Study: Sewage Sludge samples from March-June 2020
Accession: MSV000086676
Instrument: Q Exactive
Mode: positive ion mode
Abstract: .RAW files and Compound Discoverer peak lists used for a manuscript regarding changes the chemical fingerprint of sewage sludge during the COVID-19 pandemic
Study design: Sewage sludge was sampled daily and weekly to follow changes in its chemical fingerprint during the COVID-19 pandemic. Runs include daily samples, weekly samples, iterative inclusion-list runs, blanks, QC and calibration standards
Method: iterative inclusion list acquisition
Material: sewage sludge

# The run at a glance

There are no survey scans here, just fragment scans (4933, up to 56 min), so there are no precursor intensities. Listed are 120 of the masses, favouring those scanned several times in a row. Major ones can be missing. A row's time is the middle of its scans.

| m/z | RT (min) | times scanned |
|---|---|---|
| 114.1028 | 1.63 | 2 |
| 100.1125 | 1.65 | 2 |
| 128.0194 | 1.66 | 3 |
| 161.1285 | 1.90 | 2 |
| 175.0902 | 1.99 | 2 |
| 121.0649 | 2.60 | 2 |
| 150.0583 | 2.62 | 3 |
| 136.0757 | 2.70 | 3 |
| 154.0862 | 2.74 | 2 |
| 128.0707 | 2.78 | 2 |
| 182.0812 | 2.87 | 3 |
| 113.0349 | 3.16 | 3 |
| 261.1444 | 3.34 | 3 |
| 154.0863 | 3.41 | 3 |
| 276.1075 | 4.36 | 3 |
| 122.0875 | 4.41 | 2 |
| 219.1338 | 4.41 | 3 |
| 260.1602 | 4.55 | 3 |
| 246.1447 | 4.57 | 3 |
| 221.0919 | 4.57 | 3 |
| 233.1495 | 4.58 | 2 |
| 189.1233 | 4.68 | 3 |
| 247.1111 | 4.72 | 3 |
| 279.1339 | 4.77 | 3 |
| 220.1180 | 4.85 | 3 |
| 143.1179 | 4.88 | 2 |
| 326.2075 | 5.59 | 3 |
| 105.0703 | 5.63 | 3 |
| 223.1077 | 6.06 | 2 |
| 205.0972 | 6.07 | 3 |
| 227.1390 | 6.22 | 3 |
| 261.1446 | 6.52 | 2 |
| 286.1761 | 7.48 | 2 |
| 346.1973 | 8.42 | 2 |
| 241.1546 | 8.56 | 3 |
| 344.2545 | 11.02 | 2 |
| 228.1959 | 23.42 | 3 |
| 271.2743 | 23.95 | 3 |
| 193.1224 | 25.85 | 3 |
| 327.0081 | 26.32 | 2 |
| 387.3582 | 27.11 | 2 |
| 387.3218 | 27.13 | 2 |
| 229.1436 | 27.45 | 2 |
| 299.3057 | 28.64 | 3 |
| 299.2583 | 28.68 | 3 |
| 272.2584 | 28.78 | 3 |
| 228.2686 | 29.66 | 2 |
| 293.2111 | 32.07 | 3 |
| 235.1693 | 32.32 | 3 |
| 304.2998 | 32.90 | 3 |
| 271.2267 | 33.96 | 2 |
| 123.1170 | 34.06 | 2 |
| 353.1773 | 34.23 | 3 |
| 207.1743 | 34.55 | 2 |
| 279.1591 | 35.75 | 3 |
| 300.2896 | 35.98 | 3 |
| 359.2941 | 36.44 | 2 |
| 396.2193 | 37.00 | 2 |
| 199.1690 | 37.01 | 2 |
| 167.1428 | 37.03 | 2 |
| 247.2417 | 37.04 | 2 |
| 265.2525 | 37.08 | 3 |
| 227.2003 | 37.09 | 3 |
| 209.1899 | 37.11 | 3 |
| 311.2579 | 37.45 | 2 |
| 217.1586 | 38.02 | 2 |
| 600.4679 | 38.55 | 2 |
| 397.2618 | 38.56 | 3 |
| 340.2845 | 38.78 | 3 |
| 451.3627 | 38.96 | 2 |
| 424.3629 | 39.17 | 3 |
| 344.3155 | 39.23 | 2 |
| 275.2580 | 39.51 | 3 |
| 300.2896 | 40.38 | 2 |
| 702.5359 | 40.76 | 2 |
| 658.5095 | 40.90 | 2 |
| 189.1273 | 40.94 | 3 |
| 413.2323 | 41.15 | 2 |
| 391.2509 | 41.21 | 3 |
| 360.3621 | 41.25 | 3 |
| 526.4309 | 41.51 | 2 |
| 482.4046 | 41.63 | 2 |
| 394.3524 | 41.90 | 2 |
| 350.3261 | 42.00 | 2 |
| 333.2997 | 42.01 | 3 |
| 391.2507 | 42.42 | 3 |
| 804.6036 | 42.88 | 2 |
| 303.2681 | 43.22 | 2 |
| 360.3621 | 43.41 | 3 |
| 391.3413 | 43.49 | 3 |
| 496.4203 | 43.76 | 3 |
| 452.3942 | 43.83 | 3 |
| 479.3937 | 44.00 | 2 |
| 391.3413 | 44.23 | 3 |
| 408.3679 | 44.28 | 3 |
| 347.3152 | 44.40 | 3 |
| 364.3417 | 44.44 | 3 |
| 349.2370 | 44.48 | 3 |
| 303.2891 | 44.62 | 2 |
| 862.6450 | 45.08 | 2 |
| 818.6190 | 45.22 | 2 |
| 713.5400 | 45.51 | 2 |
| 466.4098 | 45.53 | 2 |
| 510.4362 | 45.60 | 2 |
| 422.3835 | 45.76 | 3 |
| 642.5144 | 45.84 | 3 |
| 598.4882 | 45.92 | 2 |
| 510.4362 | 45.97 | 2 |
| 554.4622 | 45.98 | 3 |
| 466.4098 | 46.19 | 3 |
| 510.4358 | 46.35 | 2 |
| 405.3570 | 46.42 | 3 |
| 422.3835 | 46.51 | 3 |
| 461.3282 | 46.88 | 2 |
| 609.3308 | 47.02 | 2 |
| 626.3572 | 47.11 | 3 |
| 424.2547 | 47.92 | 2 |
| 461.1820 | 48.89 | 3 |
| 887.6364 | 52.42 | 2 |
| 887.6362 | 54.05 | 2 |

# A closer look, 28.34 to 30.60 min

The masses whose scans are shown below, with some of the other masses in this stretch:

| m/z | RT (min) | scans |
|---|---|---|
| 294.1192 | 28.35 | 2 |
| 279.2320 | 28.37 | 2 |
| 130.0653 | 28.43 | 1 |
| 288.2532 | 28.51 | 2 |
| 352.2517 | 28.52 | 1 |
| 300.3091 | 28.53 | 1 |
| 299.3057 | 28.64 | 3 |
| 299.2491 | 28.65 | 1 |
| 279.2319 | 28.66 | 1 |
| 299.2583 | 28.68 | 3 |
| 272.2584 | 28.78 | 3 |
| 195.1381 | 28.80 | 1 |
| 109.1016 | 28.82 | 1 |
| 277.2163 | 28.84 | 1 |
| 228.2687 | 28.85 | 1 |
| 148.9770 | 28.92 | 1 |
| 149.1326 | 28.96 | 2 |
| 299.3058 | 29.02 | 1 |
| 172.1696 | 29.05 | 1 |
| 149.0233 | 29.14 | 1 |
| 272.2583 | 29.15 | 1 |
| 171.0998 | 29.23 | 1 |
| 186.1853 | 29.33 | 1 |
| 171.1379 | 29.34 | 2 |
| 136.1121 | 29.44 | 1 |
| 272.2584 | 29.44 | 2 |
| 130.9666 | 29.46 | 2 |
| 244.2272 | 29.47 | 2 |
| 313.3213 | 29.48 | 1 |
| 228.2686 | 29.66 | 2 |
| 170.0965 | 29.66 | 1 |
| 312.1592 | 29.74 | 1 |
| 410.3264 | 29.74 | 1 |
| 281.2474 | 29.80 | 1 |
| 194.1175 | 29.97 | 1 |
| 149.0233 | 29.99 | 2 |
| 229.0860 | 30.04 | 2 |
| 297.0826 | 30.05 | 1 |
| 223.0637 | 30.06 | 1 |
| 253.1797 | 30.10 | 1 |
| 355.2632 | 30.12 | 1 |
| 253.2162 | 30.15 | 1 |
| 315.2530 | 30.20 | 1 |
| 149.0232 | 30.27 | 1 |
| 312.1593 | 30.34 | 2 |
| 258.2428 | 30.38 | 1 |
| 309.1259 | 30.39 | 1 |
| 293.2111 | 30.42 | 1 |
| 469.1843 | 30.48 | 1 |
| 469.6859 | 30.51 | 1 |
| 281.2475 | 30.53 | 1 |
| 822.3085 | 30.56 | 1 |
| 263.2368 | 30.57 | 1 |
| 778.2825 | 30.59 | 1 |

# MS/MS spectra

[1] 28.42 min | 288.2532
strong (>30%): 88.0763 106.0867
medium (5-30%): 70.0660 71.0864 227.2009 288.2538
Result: Lauryl diethanolamide, CCCCCCCCCCCC(=O)N(CCO)CCO or a close isomer (C16H33NO3, [M+H]+). Class: Fatty Acyls.
Possible structures for C16H33NO3 [M+H]+ (probability):
- Lauryl diethanolamide, CCCCCCCCCCCC(=O)N(CCO)CCO 16%
- something else 84%
Peak assignments:
- 70.0660 C4H8N+
- 71.0864 C5H11+
- 88.0763 C4H10NO+
- 106.0867 C4H12NO2+
- 227.2009 C14H27O2+
- 288.2538 C16H34NO3+ (precursor)

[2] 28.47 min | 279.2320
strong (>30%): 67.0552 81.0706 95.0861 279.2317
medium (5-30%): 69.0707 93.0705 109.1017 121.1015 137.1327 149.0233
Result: The ion is C18H31O2+.
Peak assignments:
- 67.0552 C5H7+
- 69.0707 C5H9+
- 81.0706 C6H9+
- 93.0705 C7H9+
- 95.0861 C7H11+
- 109.1017 C8H13+
- 121.1015 C9H13+
- 137.1327 C10H17+
- 279.2317 C18H31O2+ (precursor)

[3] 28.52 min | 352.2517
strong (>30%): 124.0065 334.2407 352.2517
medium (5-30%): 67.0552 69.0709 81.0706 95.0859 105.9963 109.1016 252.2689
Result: C17H38NO4S+; most likely C17H37NO4S as [M+H]+. No structure assigned. Class: Organic sulfonic acids and derivatives.
Peak assignments:
- 67.0552 C5H7+
- 69.0709 C5H9+
- 81.0706 C6H9+
- 95.0859 C7H11+
- 105.9963 C2H4NO2S+
- 109.1016 C8H13+
- 124.0065 C2H6NO3S+
- 252.2689 C17H34N+
- 352.2517 C17H38NO4S+ (precursor)

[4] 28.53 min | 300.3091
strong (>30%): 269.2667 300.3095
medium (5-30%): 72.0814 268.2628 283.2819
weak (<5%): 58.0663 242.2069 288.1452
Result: The ion is C18H39N2O+. What was isolated is the M+1 isotope of that ion.

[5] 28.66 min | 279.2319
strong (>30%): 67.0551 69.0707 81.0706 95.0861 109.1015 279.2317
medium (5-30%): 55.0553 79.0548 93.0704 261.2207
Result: The ion is C18H31O2+.
Peak assignments:
- 55.0553 C4H7+
- 67.0551 C5H7+
- 69.0707 C5H9+
- 79.0548 C6H7+
- 81.0706 C6H9+
- 93.0704 C7H9+
- 95.0861 C7H11+
- 109.1015 C8H13+
- 279.2317 C18H31O2+ (precursor)

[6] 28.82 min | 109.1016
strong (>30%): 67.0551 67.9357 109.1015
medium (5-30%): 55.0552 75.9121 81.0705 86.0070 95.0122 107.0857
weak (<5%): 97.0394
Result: The ion is C8H13+. Possibly formed in the source.
Peak assignments:
- 55.0552 C4H7+
- 67.0551 C5H7+
- 81.0705 C6H9+
- 109.1015 C8H13+ (precursor)

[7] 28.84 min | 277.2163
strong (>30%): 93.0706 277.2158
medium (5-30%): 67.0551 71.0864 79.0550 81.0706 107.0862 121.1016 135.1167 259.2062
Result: The ion is C18H29O2+.
Peak assignments:
- 67.0551 C5H7+
- 71.0864 C5H11+
- 79.0550 C6H7+
- 81.0706 C6H9+
- 93.0706 C7H9+
- 107.0862 C8H11+
- 121.1016 C9H13+
- 135.1167 C10H15+
- 259.2062 C18H27O+
- 277.2158 C18H29O2+ (precursor)

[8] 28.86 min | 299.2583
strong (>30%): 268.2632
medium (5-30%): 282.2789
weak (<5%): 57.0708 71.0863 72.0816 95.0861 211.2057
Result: Best ion formula, uncertain: C18H35O3+. The call may need more than this one scan. Much of the strong signal is not assigned to this ion.

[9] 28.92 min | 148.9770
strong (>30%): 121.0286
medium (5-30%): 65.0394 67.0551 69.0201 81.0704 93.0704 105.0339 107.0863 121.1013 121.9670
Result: Mass differences fit HCN to 121.9670.

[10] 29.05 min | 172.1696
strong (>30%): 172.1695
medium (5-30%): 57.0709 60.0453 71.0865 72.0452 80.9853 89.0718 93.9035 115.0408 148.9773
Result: C10H22NO+; most likely C10H21NO as [M+H]+. No structure assigned.
Possible structures for C10H21NO [M+H]+ (probability):
- WS-23, CNC(=O)C(C)(C(C)C)C(C)C 28%
- 2-heptan-3-yl-1,3-oxazolidine, CCCCC(CC)C1NCCO1 4%
- something else 68%
Peak assignments:
- 57.0709 C4H9+
- 60.0453 C2H6NO+
- 71.0865 C5H11+
- 72.0452 C3H6NO+
- 172.1695 C10H22NO+ (precursor)

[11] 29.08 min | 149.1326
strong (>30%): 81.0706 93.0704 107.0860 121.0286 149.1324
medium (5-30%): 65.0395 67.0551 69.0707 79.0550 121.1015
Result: The ion is C11H17+.
Peak assignments:
- 65.0395 C5H5+
- 67.0551 C5H7+
- 69.0707 C5H9+
- 79.0550 C6H7+
- 81.0706 C6H9+
- 93.0704 C7H9+
- 107.0860 C8H11+
- 121.1015 C9H13+
- 149.1324 C11H17+ (precursor)

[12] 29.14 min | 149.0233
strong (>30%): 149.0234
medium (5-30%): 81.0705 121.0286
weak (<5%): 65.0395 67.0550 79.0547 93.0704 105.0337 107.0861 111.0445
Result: The ion is C8H5O3+. This scan alone may not settle the call.

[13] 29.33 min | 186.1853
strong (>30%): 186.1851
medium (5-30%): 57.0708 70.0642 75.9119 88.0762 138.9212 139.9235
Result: C11H24NO+; most likely C11H23NO as [M+H]+. No structure assigned.

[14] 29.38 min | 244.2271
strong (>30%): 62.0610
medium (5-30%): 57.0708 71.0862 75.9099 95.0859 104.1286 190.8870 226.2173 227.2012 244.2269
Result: N-lauroylethanolamine, CCCCCCCCCCCC(=O)NCCO or a close isomer (C14H29NO2, [M+H]+).
Peak assignments:
- 57.0708 C4H9+
- 62.0610 C2H8NO+
- 71.0862 C5H11+
- 95.0859 C7H11+
- 226.2173 C14H28NO+
- 227.2012 C14H27O2+
- 244.2269 C14H30NO2+ (precursor)

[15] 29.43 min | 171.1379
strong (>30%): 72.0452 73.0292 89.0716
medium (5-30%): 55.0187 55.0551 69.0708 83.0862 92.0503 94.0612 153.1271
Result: Likely the lipid FA 10:1 (C10H18O2, [M+H]+).
Peak assignments:
- 55.0187 C3H3O+
- 55.0551 C4H7+
- 69.0708 C5H9+
- 73.0292 C3H5O2+
- 83.0862 C6H11+
- 153.1271 C10H17O+

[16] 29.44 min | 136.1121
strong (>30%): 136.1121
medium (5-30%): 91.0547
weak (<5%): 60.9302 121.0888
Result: The ion is C9H14N+.
Peak assignments:
- 91.0547 C7H7+
- 121.0888 C8H11N+•
- 136.1121 C9H14N+ (precursor)

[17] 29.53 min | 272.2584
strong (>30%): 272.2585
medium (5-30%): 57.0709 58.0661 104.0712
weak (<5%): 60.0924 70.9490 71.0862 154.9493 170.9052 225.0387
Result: [M+H]+ of C16H33NO2; probably 2-(Dodecyldimethylammonio)acetate, CCCCCCCCCCCC[N+](C)(C)CC(=O)[O-] or a near isomer.
Peak assignments:
- 57.0709 C4H9+
- 58.0661 C3H8N+
- 71.0862 C5H11+
- 104.0712 C4H10NO2+
- 272.2585 C16H34NO2+ (precursor)

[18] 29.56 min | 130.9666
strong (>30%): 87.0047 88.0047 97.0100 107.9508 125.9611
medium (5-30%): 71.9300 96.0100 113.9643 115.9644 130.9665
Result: Likely iron adduct ion: FeC2H5NO2+.

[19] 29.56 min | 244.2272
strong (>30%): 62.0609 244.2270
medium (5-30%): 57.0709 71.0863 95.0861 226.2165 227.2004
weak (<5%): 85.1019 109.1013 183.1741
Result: N-lauroylethanolamine, CCCCCCCCCCCC(=O)NCCO or a close isomer (C14H29NO2, [M+H]+).
Peak assignments:
- 57.0709 C4H9+
- 62.0609 C2H8NO+
- 71.0863 C5H11+
- 85.1019 C6H13+
- 95.0861 C7H11+
- 226.2165 C14H28NO+
- 244.2270 C14H30NO2+ (precursor)

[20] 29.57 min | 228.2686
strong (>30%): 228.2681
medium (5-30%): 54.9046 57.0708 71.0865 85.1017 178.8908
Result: The ion is C15H34N+. Class: Organonitrogen compounds.
Peak assignments:
- 57.0708 C4H9+
- 71.0865 C5H11+
- 85.1017 C6H13+
- 228.2681 C15H34N+ (precursor)

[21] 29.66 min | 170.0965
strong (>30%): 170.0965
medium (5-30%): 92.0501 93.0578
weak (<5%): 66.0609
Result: The ion is C12H12N+.
Peak assignments:
- 92.0501 C6H6N+
- 93.0578 C6H7N+•
- 170.0965 C12H12N+ (precursor)

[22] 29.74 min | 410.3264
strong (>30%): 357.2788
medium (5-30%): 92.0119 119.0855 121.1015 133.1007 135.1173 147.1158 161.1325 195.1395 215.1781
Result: The ion is C24H44NO4+.

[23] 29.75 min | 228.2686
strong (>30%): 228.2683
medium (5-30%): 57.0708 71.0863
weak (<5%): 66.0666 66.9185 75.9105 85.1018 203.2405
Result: The ion is C15H34N+.
Peak assignments:
- 57.0708 C4H9+
- 71.0863 C5H11+
- 85.1018 C6H13+
- 228.2683 C15H34N+ (precursor)

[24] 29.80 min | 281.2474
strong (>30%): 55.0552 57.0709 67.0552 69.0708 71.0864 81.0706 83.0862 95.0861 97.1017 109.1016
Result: The ion is C18H33O2+. Class: Fatty Acyls.
Peak assignments:
- 55.0552 C4H7+
- 57.0709 C4H9+
- 67.0552 C5H7+
- 69.0708 C5H9+
- 71.0864 C5H11+
- 81.0706 C6H9+
- 83.0862 C6H11+
- 95.0861 C7H11+
- 97.1017 C7H13+
- 109.1016 C8H13+

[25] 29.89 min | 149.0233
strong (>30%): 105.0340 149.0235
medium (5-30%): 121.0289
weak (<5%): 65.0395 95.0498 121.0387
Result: The ion is C8H5O3+. Possibly formed in the source.
Peak assignments:
- 105.0340 C7H5O+
- 121.0289 C7H5O2+
- 149.0235 C8H5O3+ (precursor)

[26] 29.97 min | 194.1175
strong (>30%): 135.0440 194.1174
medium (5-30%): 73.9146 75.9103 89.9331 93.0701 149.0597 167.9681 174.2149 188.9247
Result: The ion is C11H16NO2+.
Peak assignments:
- 93.0701 C7H9+
- 135.0440 C8H7O2+
- 149.0597 C9H9O2+
- 194.1174 C11H16NO2+ (precursor)

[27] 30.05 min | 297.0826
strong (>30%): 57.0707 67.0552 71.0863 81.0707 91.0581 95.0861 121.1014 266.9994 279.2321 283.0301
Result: Likely metal adduct ion. This scan alone may not settle the call.

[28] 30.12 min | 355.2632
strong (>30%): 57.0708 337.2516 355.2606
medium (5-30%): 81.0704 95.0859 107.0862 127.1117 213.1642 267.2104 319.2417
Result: By mass alone: 107.0862 C8H11+, 95.0859 C7H11+, 81.0704 C6H9+.

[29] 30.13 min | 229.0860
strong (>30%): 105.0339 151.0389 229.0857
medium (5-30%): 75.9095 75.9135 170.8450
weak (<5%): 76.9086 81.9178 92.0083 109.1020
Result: [M+H]+ of C14H12O3; a weak lead is oxybenzone, COc1ccc(C(=O)c2ccccc2)c(O)c1 or something close to it.
Possible structures for C14H12O3 [M+H]+ (probability):
- oxybenzone, COc1ccc(C(=O)c2ccccc2)c(O)c1 36%
- (2,3-dihydroxy-4-methylphenyl)-phenylmethanone, Cc1ccc(C(=O)c2ccccc2)c(O)c1O 3%
- something else 61%
Peak assignments:
- 105.0339 C7H5O+
- 151.0389 C8H7O3+
- 229.0857 C14H13O3+ (precursor)

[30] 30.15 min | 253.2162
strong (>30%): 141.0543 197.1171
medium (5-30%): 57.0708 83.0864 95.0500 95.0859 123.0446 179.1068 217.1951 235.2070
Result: The ion is C16H29O2+. Much of the strong signal is not assigned to this ion.

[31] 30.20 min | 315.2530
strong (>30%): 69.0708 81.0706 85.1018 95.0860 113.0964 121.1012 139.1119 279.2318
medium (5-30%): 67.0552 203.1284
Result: The ion is C18H35O4+.
Peak assignments:
- 67.0552 C5H7+
- 69.0708 C5H9+
- 81.0706 C6H9+
- 85.1018 C6H13+
- 95.0860 C7H11+
- 113.0964 C7H13O+
- 121.1012 C9H13+
- 139.1119 C9H15O+
- 203.1284 C10H19O4+

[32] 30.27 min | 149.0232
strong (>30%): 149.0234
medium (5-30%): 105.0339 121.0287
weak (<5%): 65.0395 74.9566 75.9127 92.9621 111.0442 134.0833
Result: The ion is C8H5O3+. Possibly formed in the source.
Peak assignments:
- 65.0395 C5H5+
- 105.0339 C7H5O+
- 121.0287 C7H5O2+
- 149.0234 C8H5O3+ (precursor)

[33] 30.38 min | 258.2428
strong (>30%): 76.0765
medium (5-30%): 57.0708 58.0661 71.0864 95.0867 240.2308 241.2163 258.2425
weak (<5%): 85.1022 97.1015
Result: C15H32NO2+; most likely C15H31NO2 as [M+H]+. No structure assigned.
Peak assignments:
- 57.0708 C4H9+
- 58.0661 C3H8N+
- 71.0864 C5H11+
- 76.0765 C3H10NO+
- 95.0867 C7H11+
- 241.2163 C15H29O2+
- 258.2425 C15H32NO2+ (precursor)

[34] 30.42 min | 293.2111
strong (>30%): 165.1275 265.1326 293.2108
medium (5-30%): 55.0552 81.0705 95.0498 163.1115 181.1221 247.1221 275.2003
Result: The ion is C18H29O3+.
Peak assignments:
- 55.0552 C4H7+
- 81.0705 C6H9+
- 95.0498 C6H7O+
- 163.1115 C11H15O+
- 165.1275 C11H17O+
- 181.1221 C11H17O2+
- 293.2108 C18H29O3+ (precursor)

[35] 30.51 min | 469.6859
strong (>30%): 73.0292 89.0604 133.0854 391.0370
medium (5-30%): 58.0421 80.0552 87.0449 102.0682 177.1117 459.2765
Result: By mass alone: 89.0604 C4H9O2+, 87.0449 C4H7O2+, 73.0292 C3H5O2+. Possible markers: 89.0604 (polyethylene glycol unit).

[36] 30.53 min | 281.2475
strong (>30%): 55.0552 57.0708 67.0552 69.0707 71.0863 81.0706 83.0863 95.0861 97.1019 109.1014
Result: The ion is C18H33O2+. Class: Fatty Acyls.
Peak assignments:
- 55.0552 C4H7+
- 57.0708 C4H9+
- 67.0552 C5H7+
- 69.0707 C5H9+
- 71.0863 C5H11+
- 81.0706 C6H9+
- 83.0863 C6H11+
- 95.0861 C7H11+
- 97.1019 C7H13+
- 109.1014 C8H13+

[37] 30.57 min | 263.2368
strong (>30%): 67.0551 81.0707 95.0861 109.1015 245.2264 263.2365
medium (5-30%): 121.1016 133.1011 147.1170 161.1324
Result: The ion is C18H31O+.
Peak assignments:
- 67.0551 C5H7+
- 81.0707 C6H9+
- 95.0861 C7H11+
- 109.1015 C8H13+
- 121.1016 C9H13+
- 133.1011 C10H13+
- 147.1170 C11H15+
- 161.1324 C12H17+
- 245.2264 C18H29+
- 263.2365 C18H31O+ (precursor)

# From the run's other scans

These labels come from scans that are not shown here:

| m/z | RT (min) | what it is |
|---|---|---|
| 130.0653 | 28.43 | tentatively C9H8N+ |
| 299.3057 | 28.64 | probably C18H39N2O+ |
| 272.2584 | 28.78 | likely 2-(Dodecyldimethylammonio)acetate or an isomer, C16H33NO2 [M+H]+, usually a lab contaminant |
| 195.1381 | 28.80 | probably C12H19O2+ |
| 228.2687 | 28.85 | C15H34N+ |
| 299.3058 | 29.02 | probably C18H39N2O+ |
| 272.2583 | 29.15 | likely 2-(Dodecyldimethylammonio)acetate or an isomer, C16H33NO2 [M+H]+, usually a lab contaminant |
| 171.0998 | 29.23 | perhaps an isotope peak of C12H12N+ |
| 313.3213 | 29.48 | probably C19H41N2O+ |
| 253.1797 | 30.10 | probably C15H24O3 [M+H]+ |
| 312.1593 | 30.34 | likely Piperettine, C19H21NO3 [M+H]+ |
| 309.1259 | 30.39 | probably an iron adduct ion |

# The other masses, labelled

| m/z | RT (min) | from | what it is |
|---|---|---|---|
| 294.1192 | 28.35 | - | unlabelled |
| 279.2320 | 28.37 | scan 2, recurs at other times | C18H31O2+ (perhaps background, or a peak's tail) |
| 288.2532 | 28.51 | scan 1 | Lauryl diethanolamide or an isomer, C16H33NO3 [M+H]+, usually a lab contaminant |
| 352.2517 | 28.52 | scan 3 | probably C17H37NO4S [M+H]+ |
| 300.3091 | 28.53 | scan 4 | perhaps an isotope peak of C18H39N2O+ |
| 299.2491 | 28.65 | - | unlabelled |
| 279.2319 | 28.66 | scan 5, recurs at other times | C18H31O2+ (perhaps background, or a peak's tail) |
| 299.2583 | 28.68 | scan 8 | tentatively C18H35O3+ (the spectrum may be mixed) |
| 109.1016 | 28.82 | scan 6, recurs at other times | probably C8H13+ (perhaps background, or a peak's tail) |
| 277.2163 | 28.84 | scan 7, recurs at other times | C18H29O2+ (perhaps background, or a peak's tail) |
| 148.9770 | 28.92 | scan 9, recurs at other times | unlabelled (perhaps background, or a peak's tail) |
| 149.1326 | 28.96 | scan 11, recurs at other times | C11H17+ (perhaps background, or a peak's tail) |
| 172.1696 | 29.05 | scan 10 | probably C10H21NO [M+H]+ |
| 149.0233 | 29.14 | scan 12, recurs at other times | probably C8H5O3+ (perhaps background, or a peak's tail) |
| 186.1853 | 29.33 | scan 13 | probably C11H23NO [M+H]+ |
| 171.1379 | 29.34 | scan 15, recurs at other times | likely FA 10:1, C10H18O2 [M+H]+ (perhaps background, or a peak's tail) |
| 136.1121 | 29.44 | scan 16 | C9H14N+ |
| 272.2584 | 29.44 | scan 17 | likely 2-(Dodecyldimethylammonio)acetate or an isomer, C16H33NO2 [M+H]+, usually a lab contaminant |
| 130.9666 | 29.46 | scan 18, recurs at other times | probably an iron adduct ion (perhaps background, or a peak's tail) |
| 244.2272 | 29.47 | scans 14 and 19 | N-lauroylethanolamine or an isomer, C14H29NO2 [M+H]+ |
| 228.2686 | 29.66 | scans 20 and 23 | C15H34N+ |
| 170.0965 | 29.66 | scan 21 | C12H12N+ |
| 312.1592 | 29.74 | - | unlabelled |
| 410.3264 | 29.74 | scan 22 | probably C24H44NO4+ |
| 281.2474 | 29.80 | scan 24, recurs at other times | C18H33O2+ (perhaps background, or a peak's tail) |
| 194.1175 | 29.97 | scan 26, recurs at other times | C11H16NO2+ (perhaps background, or a peak's tail) |
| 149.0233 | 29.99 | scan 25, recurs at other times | C8H5O3+ (perhaps background, or a peak's tail) |
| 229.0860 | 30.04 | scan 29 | tentatively oxybenzone or an isomer, C14H12O3 [M+H]+ |
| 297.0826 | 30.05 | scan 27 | probably a metal adduct ion |
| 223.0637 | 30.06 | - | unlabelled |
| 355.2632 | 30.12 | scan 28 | unlabelled |
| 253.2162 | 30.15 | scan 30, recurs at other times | probably C16H29O2+ (the spectrum may be mixed) (perhaps background, or a peak's tail) |
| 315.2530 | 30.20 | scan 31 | C18H35O4+ |
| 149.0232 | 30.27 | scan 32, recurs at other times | C8H5O3+ (perhaps background, or a peak's tail) |
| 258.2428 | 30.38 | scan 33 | probably C15H31NO2 [M+H]+ |
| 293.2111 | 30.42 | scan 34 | C18H29O3+ |
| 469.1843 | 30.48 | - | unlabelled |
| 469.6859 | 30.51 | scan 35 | unlabelled |
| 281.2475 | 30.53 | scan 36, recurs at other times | C18H33O2+ (perhaps background, or a peak's tail) |
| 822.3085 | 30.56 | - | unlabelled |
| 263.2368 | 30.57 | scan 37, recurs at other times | C18H31O+ (perhaps background, or a peak's tail) |
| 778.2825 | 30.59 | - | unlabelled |